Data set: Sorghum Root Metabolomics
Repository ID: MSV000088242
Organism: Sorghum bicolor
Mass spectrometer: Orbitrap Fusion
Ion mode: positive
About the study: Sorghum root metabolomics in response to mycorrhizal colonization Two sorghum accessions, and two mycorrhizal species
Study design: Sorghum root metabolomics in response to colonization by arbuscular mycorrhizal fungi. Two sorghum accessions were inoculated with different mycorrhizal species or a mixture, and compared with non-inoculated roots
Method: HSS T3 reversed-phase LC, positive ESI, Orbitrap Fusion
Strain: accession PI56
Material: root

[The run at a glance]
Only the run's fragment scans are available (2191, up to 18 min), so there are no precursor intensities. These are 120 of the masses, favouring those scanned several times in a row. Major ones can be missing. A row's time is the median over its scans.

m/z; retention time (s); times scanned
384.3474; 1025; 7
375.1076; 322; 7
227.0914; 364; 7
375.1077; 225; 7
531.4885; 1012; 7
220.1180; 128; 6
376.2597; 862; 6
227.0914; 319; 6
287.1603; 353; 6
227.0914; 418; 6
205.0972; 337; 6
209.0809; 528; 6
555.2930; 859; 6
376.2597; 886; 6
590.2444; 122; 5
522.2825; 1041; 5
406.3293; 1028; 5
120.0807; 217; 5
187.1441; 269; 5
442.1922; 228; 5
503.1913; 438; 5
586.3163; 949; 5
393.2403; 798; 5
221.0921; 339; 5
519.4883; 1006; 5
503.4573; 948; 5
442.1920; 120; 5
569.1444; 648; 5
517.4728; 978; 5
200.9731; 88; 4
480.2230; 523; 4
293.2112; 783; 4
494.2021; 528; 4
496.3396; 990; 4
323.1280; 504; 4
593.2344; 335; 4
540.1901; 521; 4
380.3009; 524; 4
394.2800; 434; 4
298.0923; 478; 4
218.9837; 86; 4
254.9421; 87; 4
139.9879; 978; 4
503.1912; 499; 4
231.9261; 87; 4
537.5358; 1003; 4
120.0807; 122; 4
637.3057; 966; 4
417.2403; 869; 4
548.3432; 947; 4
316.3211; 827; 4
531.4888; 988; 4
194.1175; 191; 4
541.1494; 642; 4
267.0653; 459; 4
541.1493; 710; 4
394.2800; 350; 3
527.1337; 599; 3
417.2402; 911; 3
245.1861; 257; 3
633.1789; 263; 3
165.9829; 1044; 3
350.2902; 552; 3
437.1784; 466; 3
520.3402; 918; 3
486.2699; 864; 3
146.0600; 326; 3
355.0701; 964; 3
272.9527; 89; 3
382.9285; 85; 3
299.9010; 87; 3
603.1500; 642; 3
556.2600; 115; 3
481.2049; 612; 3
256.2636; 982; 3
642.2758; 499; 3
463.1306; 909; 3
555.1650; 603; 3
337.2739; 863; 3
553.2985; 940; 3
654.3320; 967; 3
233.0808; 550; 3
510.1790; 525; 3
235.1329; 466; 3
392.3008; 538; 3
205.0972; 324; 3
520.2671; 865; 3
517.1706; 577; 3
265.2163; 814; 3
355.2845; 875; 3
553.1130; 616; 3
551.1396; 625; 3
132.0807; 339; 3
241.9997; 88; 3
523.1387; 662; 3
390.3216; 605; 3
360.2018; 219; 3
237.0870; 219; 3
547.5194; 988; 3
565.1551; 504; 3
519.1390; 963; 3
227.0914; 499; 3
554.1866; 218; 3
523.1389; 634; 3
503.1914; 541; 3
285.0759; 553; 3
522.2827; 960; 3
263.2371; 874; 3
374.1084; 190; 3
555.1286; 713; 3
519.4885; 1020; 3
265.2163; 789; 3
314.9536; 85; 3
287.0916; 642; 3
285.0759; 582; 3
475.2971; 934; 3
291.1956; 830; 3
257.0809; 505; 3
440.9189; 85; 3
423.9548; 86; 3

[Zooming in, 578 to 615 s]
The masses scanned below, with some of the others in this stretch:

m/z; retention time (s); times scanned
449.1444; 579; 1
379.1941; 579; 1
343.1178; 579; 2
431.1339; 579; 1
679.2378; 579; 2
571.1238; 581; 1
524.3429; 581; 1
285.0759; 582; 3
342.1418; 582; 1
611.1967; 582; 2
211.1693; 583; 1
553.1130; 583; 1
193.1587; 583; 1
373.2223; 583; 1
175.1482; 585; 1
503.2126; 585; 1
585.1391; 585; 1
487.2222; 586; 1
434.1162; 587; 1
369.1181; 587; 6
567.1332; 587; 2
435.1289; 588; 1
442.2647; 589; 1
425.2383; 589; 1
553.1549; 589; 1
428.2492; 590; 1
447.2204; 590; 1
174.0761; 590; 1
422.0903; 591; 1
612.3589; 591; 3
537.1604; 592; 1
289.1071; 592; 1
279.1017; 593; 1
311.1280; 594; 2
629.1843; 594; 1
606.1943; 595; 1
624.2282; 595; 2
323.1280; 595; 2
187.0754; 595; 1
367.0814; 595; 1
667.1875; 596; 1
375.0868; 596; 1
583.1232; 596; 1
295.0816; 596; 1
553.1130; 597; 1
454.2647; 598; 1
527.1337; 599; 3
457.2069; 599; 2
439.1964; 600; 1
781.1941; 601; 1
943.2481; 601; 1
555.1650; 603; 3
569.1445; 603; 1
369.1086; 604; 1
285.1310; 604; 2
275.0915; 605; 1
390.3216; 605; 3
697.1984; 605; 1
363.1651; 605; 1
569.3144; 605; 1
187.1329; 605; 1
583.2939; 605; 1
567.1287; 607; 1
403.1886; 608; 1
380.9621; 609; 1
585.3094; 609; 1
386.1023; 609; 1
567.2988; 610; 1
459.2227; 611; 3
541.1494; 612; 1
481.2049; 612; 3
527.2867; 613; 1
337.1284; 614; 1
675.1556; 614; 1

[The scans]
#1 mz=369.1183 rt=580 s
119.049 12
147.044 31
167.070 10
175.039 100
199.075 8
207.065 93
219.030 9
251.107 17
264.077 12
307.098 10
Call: C17H21O9+; most likely C17H20O9 as [M+H]+. No structure assigned.
Peak formulas, by exact mass:
119.049: C8H7O+
147.044: C9H7O2+
167.070: C9H11O3+
175.039: C10H7O3+
199.075: C13H11O2+
207.065: C11H11O4+

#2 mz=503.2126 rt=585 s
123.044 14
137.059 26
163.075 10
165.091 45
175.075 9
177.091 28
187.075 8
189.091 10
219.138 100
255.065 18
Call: Best ion formula, uncertain: C23H35O12+.
Peak formulas, by exact mass:
123.044: C7H7O2+
137.059: C8H9O2+
163.075: C10H11O2+
165.091: C10H13O2+
175.075: C11H11O2+
177.091: C11H13O2+
187.075: C12H11O2+
189.091: C12H13O2+
219.138: C14H19O2+
255.065: C15H11O4+

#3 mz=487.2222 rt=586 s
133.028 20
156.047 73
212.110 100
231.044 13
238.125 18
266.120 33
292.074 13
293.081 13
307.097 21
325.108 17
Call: Formula candidates: C21H35N4O7S+, score 0.11. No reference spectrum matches.

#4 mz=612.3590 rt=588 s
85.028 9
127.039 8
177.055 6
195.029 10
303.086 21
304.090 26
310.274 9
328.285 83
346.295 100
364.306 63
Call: Best ion formula, uncertain: C28H54NO13+.

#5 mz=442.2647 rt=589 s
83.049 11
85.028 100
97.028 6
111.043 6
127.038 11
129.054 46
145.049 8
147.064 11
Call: C19H40NO10+; most likely C19H36O10 as [M+NH4]+. No structure assigned. Likely class: Fatty Acyls.
Peak formulas, by exact mass:
83.049: C5H7O+
85.028: C4H5O2+
97.028: C5H5O2+
111.043: C6H7O2+
127.038: C6H7O3+
129.054: C6H9O3+
145.049: C6H9O4+
147.064: C6H11O4+

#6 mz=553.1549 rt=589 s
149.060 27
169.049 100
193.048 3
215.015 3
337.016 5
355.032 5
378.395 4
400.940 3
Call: Best ion formula, uncertain: C25H29O14+.
Peak formulas, by exact mass:
149.060: C9H9O2+
169.049: C8H9O4+

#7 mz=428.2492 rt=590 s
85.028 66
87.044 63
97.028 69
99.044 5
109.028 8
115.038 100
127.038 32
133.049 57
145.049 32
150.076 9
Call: C18H38NO10+; most likely C18H34O10 as [M+NH4]+. No structure assigned. Likely class: Fatty Acyls.
Peak formulas, by exact mass:
85.028: C4H5O2+
87.044: C4H7O2+
97.028: C5H5O2+
99.044: C5H7O2+
109.028: C6H5O2+
115.038: C5H7O3+
127.038: C6H7O3+
133.049: C5H9O4+
145.049: C6H9O4+
150.076: C5H12NO4+

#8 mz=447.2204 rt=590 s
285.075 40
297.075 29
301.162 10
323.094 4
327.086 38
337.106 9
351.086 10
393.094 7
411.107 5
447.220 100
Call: Comes out with scan 5, and the two masses fit one molecule, C19H36O10, as [M+NH4]+ there and [M+Na]+ here. The ion is then C19H36NaO10+.

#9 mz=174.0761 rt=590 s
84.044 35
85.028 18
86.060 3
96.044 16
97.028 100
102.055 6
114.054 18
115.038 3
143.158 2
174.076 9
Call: Composition C7H12NO4+; not identified further.
Peak formulas, by exact mass:
84.044: C4H6NO+
85.028: C4H5O2+
96.044: C5H6NO+
97.028: C5H5O2+
102.055: C4H8NO2+
114.054: C5H8NO2+
174.076: C7H12NO4+ precursor

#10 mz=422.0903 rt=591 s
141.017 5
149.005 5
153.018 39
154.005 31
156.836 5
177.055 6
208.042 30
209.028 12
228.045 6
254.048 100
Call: Best ion formula, uncertain: C19H20NO8S+.
Peak formulas, by exact mass:
141.017: C6H5O4+
149.005: C8H5OS+
153.018: C7H5O4+
177.055: C10H9O3+
208.042: C10H10NO2S+
209.028: C6H9O8+
254.048: C11H12NO4S+

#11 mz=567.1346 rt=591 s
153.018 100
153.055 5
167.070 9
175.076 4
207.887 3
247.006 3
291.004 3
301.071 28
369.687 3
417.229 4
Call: Best ion formula, uncertain: C25H27O15+.
Peak formulas, by exact mass:
153.018: C7H5O4+
153.055: C8H9O3+
167.070: C9H11O3+

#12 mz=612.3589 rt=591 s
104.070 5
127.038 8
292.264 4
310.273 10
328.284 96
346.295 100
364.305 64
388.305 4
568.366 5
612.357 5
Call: C28H54NO13+; most likely C28H53NO13 as [M+H]+. No structure assigned.
Peak formulas, by exact mass:
104.070: C4H10NO2+
127.038: C6H7O3+
292.264: C19H34NO+
310.273: C19H36NO2+
328.284: C19H38NO3+
346.295: C19H40NO4+
364.305: C19H42NO5+
388.305: C21H42NO5+
568.366: C27H54NO11+
612.357: C28H54NO13+ precursor

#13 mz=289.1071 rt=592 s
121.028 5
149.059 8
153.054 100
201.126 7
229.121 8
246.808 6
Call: [M+H]+ of C16H16O5; a weak lead is Loureirin D, COc1cc(O)cc(O)c1CCC(=O)c1ccc(O)cc1 or something close to it.
Peak formulas, by exact mass:
121.028: C7H5O2+
149.059: C9H9O2+
153.054: C8H9O3+

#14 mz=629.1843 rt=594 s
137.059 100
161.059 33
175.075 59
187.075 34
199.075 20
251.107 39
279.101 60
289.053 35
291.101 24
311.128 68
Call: C29H34NaO14+; most likely C29H34O14 as [M+Na]+. No structure assigned.
Peak formulas, by exact mass:
137.059: C8H9O2+
161.059: C10H9O2+
175.075: C11H11O2+
187.075: C12H11O2+
199.075: C13H11O2+
251.107: C17H15O2+
279.101: C18H15O3+
289.053: C9H14NaO9+
291.101: C19H15O3+
Ranked candidates for C29H34O14 [M+Na]+:
COc1cc(C2Oc3c(OC)cc(C=CCOC4OC(COC(=O)CC(=O)O)C(O)C(O)C4O)cc3C2CO)ccc1O (in silico): 0.14
other: 0.86

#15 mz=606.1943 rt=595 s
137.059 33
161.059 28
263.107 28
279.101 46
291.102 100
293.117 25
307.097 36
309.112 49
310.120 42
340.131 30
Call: By mass alone: 137.059 C8H9O2+. No confident formula. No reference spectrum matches.

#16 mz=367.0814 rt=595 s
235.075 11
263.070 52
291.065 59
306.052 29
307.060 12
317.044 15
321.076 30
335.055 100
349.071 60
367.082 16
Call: C20H15O7+; most likely C20H14O7 as [M+H]+. No structure assigned.
Peak formulas, by exact mass:
235.075: C16H11O2+
263.070: C17H11O3+
321.076: C19H13O5+
335.055: C19H11O6+
367.082: C20H15O7+ precursor

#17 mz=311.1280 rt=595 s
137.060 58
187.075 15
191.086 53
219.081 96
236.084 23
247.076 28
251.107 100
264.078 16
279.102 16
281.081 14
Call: Composition C19H19O4+; not identified further.
Peak formulas, by exact mass:
137.060: C8H9O2+
187.075: C12H11O2+
191.086: C15H11+
219.081: C16H11O+

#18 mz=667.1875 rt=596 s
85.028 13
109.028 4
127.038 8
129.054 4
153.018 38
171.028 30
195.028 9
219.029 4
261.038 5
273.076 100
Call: [M+H]+ of C30H34O17; a weak lead is 6''-O-Malonylnaringin, CC1OC(OC2C(Oc3cc(O)c4c(c3)OC(c3ccc(O)cc3)CC4=O)OC(COC(=O)CC(=O)O)C(O)C2O)C(O)C(O)C1O or something close to it. Likely class: Flavonoids.
Peak formulas, by exact mass:
85.028: C4H5O2+
127.038: C6H7O3+
153.018: C7H5O4+
171.028: C7H7O5+
195.028: C9H7O5+
219.029: C11H7O5+
261.038: C13H9O6+
273.076: C15H13O5+

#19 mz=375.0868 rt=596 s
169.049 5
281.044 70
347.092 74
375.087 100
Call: Best ion formula, uncertain: C22H15O6+.

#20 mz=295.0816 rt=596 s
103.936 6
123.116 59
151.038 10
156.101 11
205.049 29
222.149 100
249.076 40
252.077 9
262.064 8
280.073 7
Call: Composition C14H15O7+; not identified further. This scan alone may not settle the call.

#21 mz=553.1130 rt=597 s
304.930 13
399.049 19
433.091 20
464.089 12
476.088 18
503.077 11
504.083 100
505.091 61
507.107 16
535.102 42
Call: C31H21O10+; most likely C31H20O10 as [M+H]+. No structure assigned. Likely class: Anthracenes.
Peak formulas, by exact mass:
433.091: C24H17O8+
476.088: C29H16O7+•
504.083: C30H16O8+•
505.091: C30H17O8+
507.107: C30H19O8+
535.102: C31H19O9+

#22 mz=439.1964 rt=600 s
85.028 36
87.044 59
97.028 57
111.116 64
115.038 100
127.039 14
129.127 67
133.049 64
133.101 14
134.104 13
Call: Best ion formula, uncertain: C22H31O9+.
Peak formulas, by exact mass:
85.028: C4H5O2+
87.044: C4H7O2+
97.028: C5H5O2+
111.116: C8H15+
115.038: C5H7O3+
127.039: C6H7O3+
129.127: C8H17O+
133.049: C5H9O4+
133.101: C10H13+

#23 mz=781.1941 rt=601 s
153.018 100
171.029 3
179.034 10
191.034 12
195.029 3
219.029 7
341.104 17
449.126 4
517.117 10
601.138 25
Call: Best ion formula, uncertain: C38H37O18+.
Peak formulas, by exact mass:
153.018: C7H5O4+
179.034: C9H7O4+
191.034: C10H7O4+
219.029: C11H7O5+
517.117: C21H25O15+
601.138: C25H29O17+

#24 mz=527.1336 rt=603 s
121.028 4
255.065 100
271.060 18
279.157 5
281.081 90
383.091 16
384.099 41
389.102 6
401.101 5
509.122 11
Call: C30H23O9+; most likely C30H22O9 as [M+H]+. No structure assigned.
Peak formulas, by exact mass:
121.028: C7H5O2+
255.065: C15H11O4+
271.060: C15H11O5+
281.081: C17H13O4+
383.091: C24H15O5+
384.099: C24H16O5+•
389.102: C23H17O6+
401.101: C24H17O6+
509.122: C30H21O8+

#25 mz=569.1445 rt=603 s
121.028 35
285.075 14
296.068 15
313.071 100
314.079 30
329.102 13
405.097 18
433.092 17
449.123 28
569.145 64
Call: Best ion formula, uncertain: C32H25O10+.
Peak formulas, by exact mass:
121.028: C7H5O2+
285.075: C16H13O5+
296.068: C17H12O5+•
313.071: C17H13O6+
433.092: C24H17O8+
569.145: C32H25O10+ precursor

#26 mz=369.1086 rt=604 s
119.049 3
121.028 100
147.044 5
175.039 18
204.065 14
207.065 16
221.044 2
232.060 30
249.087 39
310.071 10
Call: Formula candidates: C19H17N2O6+, score 0.63. The first would be C19H16N2O6 as [M+H]+. Under C19H17N2O6+: fragments: 310.071 C17H12NO5+, 249.087 C12H13N2O4+, 232.060 C12H10NO4+, 207.065 C11H11O4+, 204.065 C11H10NO3+, 175.039 C10H7O3+, 147.044 C9H7O2+, 121.028 C7H5O2+. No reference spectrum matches.

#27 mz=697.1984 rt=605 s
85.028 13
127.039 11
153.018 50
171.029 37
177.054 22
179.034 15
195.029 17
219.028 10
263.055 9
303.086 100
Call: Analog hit: a known compound | COc1cc(C2CC(=O)c3c(O)cc(OC4OC(COC(=O)CC(C)(O)CC(=O)O)C(O)C(O)C4OC4OC(C)C(O)C(O)C4O)cc3O2)ccc1O | [M+H]+ | delta -58.0419 | -C3H6O. That gives C31H36O18 ([M+H]+). Treat the relationship as a lead only.
Peak formulas, by exact mass:
85.028: C4H5O2+
127.039: C6H7O3+
153.018: C7H5O4+
171.029: C7H7O5+
177.054: C10H9O3+
179.034: C9H7O4+
195.029: C9H7O5+
219.028: C11H7O5+
303.086: C16H15O6+

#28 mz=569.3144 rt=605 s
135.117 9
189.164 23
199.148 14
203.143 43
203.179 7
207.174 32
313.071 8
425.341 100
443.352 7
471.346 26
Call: C30H49O8S+; most likely C30H48O8S as [M+H]+. No structure assigned.
Peak formulas, by exact mass:
135.117: C10H15+
189.164: C14H21+
199.148: C15H19+
203.143: C14H19O+
203.179: C15H23+
207.174: C14H23O+
425.341: C29H45O2+
443.352: C29H47O3+
471.346: C30H47O4+

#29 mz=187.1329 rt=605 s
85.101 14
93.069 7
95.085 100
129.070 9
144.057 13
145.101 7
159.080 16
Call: Composition C10H19O3+; not identified further.
Peak formulas, by exact mass:
85.101: C6H13+
93.069: C7H9+
95.085: C7H11+

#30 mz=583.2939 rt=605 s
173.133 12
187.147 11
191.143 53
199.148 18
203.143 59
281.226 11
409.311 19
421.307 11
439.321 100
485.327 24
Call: No confident formula. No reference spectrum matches.

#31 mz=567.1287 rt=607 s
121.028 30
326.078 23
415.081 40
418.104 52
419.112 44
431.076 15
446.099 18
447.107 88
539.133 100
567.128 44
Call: C32H23O10+; most likely C32H22O10 as [M+H]+. No structure assigned.
Peak formulas, by exact mass:
121.028: C7H5O2+
326.078: C18H14O6+•
415.081: C24H15O7+
418.104: C24H18O7+•
419.112: C24H19O7+
431.076: C24H15O8+
446.099: C25H18O8+•
447.107: C25H19O8+
539.133: C31H23O9+
567.128: C32H23O10+ precursor

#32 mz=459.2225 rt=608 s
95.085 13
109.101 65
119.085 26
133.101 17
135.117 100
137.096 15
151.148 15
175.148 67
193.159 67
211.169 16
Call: [M+H]+ of C22H34O10; a weak lead is CC1=CC(=O)CC(C)(C)C1CCC(C)OC1OC(COC(=O)CC(=O)O)C(O)C(O)C1O or something close to it.
Peak formulas, by exact mass:
95.085: C7H11+
109.101: C8H13+
119.085: C9H11+
133.101: C10H13+
135.117: C10H15+
137.096: C9H13O+
151.148: C11H19+
175.148: C13H19+
193.159: C13H21O+
211.169: C13H23O2+

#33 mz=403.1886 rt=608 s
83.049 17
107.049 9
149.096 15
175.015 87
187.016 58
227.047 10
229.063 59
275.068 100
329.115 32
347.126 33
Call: Neutral losses: C4H8 to 347.126. By mass alone: 107.049 C7H7O+, 83.049 C5H7O+. No confident formula. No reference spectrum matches.

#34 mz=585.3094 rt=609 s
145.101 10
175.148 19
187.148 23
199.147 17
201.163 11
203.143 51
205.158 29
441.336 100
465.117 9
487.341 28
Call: C30H49O9S+; most likely C30H48O9S as [M+H]+. No structure assigned.
Peak formulas, by exact mass:
145.101: C11H13+
175.148: C13H19+
187.148: C14H19+
199.147: C15H19+
201.163: C15H21+
203.143: C14H19O+
205.158: C14H21O+
441.336: C29H45O3+
487.341: C30H47O5+

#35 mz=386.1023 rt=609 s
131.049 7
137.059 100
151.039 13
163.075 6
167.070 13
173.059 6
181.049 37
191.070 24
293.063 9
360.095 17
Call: Formula candidates: C23H16NO5+, score 0.88; C15H20N3O7S+, score 0.10. The first would be C23H15NO5 as [M+H]+. Under C23H16NO5+: fragments: 181.049 C9H9O4+, 173.059 C11H9O2+, 151.039 C8H7O3+, 131.049 C9H7O+. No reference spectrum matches.

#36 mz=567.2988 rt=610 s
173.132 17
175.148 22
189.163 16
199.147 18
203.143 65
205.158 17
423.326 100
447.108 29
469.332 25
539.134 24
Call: C30H47O8S+; most likely C30H46O8S as [M+H]+. No structure assigned.
Peak formulas, by exact mass:
173.132: C13H17+
175.148: C13H19+
189.163: C14H21+
199.147: C15H19+
203.143: C14H19O+
205.158: C14H21O+

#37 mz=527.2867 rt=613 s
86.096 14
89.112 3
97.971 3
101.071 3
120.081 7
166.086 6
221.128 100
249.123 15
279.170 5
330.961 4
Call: C28H39N4O6+; most likely C28H38N4O6 as [M+H]+. No structure assigned. Likely class: Polypeptides.
Peak formulas, by exact mass:
86.096: C5H12N+
120.081: C8H10N+
166.086: C9H12NO2+
221.128: C12H17N2O2+
249.123: C13H17N2O3+
279.170: C15H23N2O3+
Ranked candidates for C28H38N4O6 [M+H]+:
CC(C)CC(NC(=O)C(Cc1ccccc1)NC(=O)C(N)C(C)O)C(=O)NC(Cc1ccccc1)C(=O)O (in silico): 0.09
CCC(C)C(NC(=O)C(Cc1ccccc1)NC(=O)C(N)C(C)O)C(=O)NC(Cc1ccccc1)C(=O)O (in silico): 0.08
other: 0.83

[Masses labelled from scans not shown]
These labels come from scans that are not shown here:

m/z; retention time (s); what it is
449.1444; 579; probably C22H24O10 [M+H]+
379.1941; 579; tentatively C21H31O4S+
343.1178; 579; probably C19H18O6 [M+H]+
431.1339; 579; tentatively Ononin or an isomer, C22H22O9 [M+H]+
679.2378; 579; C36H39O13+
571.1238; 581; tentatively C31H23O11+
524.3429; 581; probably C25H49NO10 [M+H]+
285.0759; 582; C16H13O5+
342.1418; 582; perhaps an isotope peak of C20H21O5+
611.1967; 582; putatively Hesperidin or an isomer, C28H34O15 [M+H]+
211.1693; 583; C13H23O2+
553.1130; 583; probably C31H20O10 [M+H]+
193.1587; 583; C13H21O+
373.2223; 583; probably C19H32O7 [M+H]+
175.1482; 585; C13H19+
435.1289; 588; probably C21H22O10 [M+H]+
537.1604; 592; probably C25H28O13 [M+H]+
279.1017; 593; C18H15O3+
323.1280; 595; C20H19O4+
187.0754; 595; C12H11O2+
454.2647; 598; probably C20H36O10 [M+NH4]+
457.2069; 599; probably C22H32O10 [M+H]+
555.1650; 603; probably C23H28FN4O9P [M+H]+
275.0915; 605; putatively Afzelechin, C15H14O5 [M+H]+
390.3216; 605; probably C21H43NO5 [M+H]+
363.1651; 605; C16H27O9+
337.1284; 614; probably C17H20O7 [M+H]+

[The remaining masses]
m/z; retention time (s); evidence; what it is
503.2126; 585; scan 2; tentatively C23H35O12+
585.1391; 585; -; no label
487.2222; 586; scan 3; no label
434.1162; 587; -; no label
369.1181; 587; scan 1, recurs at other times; probably C17H20O9 [M+H]+ (perhaps background, or a peak's tail)
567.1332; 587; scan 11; tentatively C25H27O15+
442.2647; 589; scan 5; probably C19H36O10 [M+NH4]+
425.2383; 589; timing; probably [M+H]+ of the molecule that gives 442.2647 (C19H36O10)
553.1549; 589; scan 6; tentatively C25H29O14+
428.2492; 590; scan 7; probably C18H34O10 [M+NH4]+
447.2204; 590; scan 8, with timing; probably [M+Na]+ of the molecule that gives 442.2647 (C19H36O10)
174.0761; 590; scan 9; C7H12NO4+
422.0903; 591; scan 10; tentatively C19H20NO8S+
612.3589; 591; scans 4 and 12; probably C28H53NO13 [M+H]+
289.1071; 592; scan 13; tentatively Loureirin D or an isomer, C16H16O5 [M+H]+
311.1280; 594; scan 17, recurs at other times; C19H19O4+ (perhaps background, or a peak's tail)
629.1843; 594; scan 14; probably C29H34O14 [M+Na]+
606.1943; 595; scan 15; no label
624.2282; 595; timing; probably [M+NH4]+ of the molecule that gives 629.1843 (C29H34O14)
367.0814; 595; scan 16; probably C20H14O7 [M+H]+
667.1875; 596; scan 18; tentatively 6''-O-Malonylnaringin or an isomer, C30H34O17 [M+H]+
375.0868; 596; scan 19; tentatively C22H15O6+
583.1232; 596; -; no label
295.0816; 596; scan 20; probably C14H15O7+
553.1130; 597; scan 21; probably C31H20O10 [M+H]+
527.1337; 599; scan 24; probably C30H22O9 [M+H]+
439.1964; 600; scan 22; tentatively C22H31O9+
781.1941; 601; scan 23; tentatively C38H37O18+
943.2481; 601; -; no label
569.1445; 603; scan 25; tentatively C32H25O10+
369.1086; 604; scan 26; no label
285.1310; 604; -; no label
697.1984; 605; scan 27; probably C31H36O18 [M+H]+
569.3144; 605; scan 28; probably C30H48O8S [M+H]+
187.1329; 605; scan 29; C10H19O3+
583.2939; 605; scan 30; no label
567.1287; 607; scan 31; probably C32H22O10 [M+H]+
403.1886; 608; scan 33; no label
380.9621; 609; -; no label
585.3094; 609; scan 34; probably C30H48O9S [M+H]+
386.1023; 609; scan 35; no label
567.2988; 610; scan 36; probably C30H46O8S [M+H]+
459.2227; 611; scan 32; tentatively CC1=CC(=O)CC(C)(C)C1CCC(C)OC1OC(COC(=O)CC(=O)O)C(O)C(O)C1O or an isomer, C22H34O10 [M+H]+
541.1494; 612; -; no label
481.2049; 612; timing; probably [M+Na]+ of the molecule that gives 459.2227 (C22H34O10)
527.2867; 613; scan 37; probably C28H38N4O6 [M+H]+
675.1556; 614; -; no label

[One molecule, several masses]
- At 589 s, 3 masses probably come from one molecule, C19H36O10: 442.2647 [M+NH4]+, 425.2383 [M+H]+ and 447.2204 [M+Na]+.
- At 594 s, 2 masses probably come from one molecule, C29H34O14: 629.1843 [M+Na]+ and 624.2282 [M+NH4]+.
- At 611 s, 2 masses probably come from one molecule, tentatively CC1=CC(=O)CC(C)(C)C1CCC(C)OC1OC(COC(=O)CC(=O)O)C(O)C(O)C1O or an isomer (C22H34O10): 459.2227 [M+H]+ and 481.2049 [M+Na]+.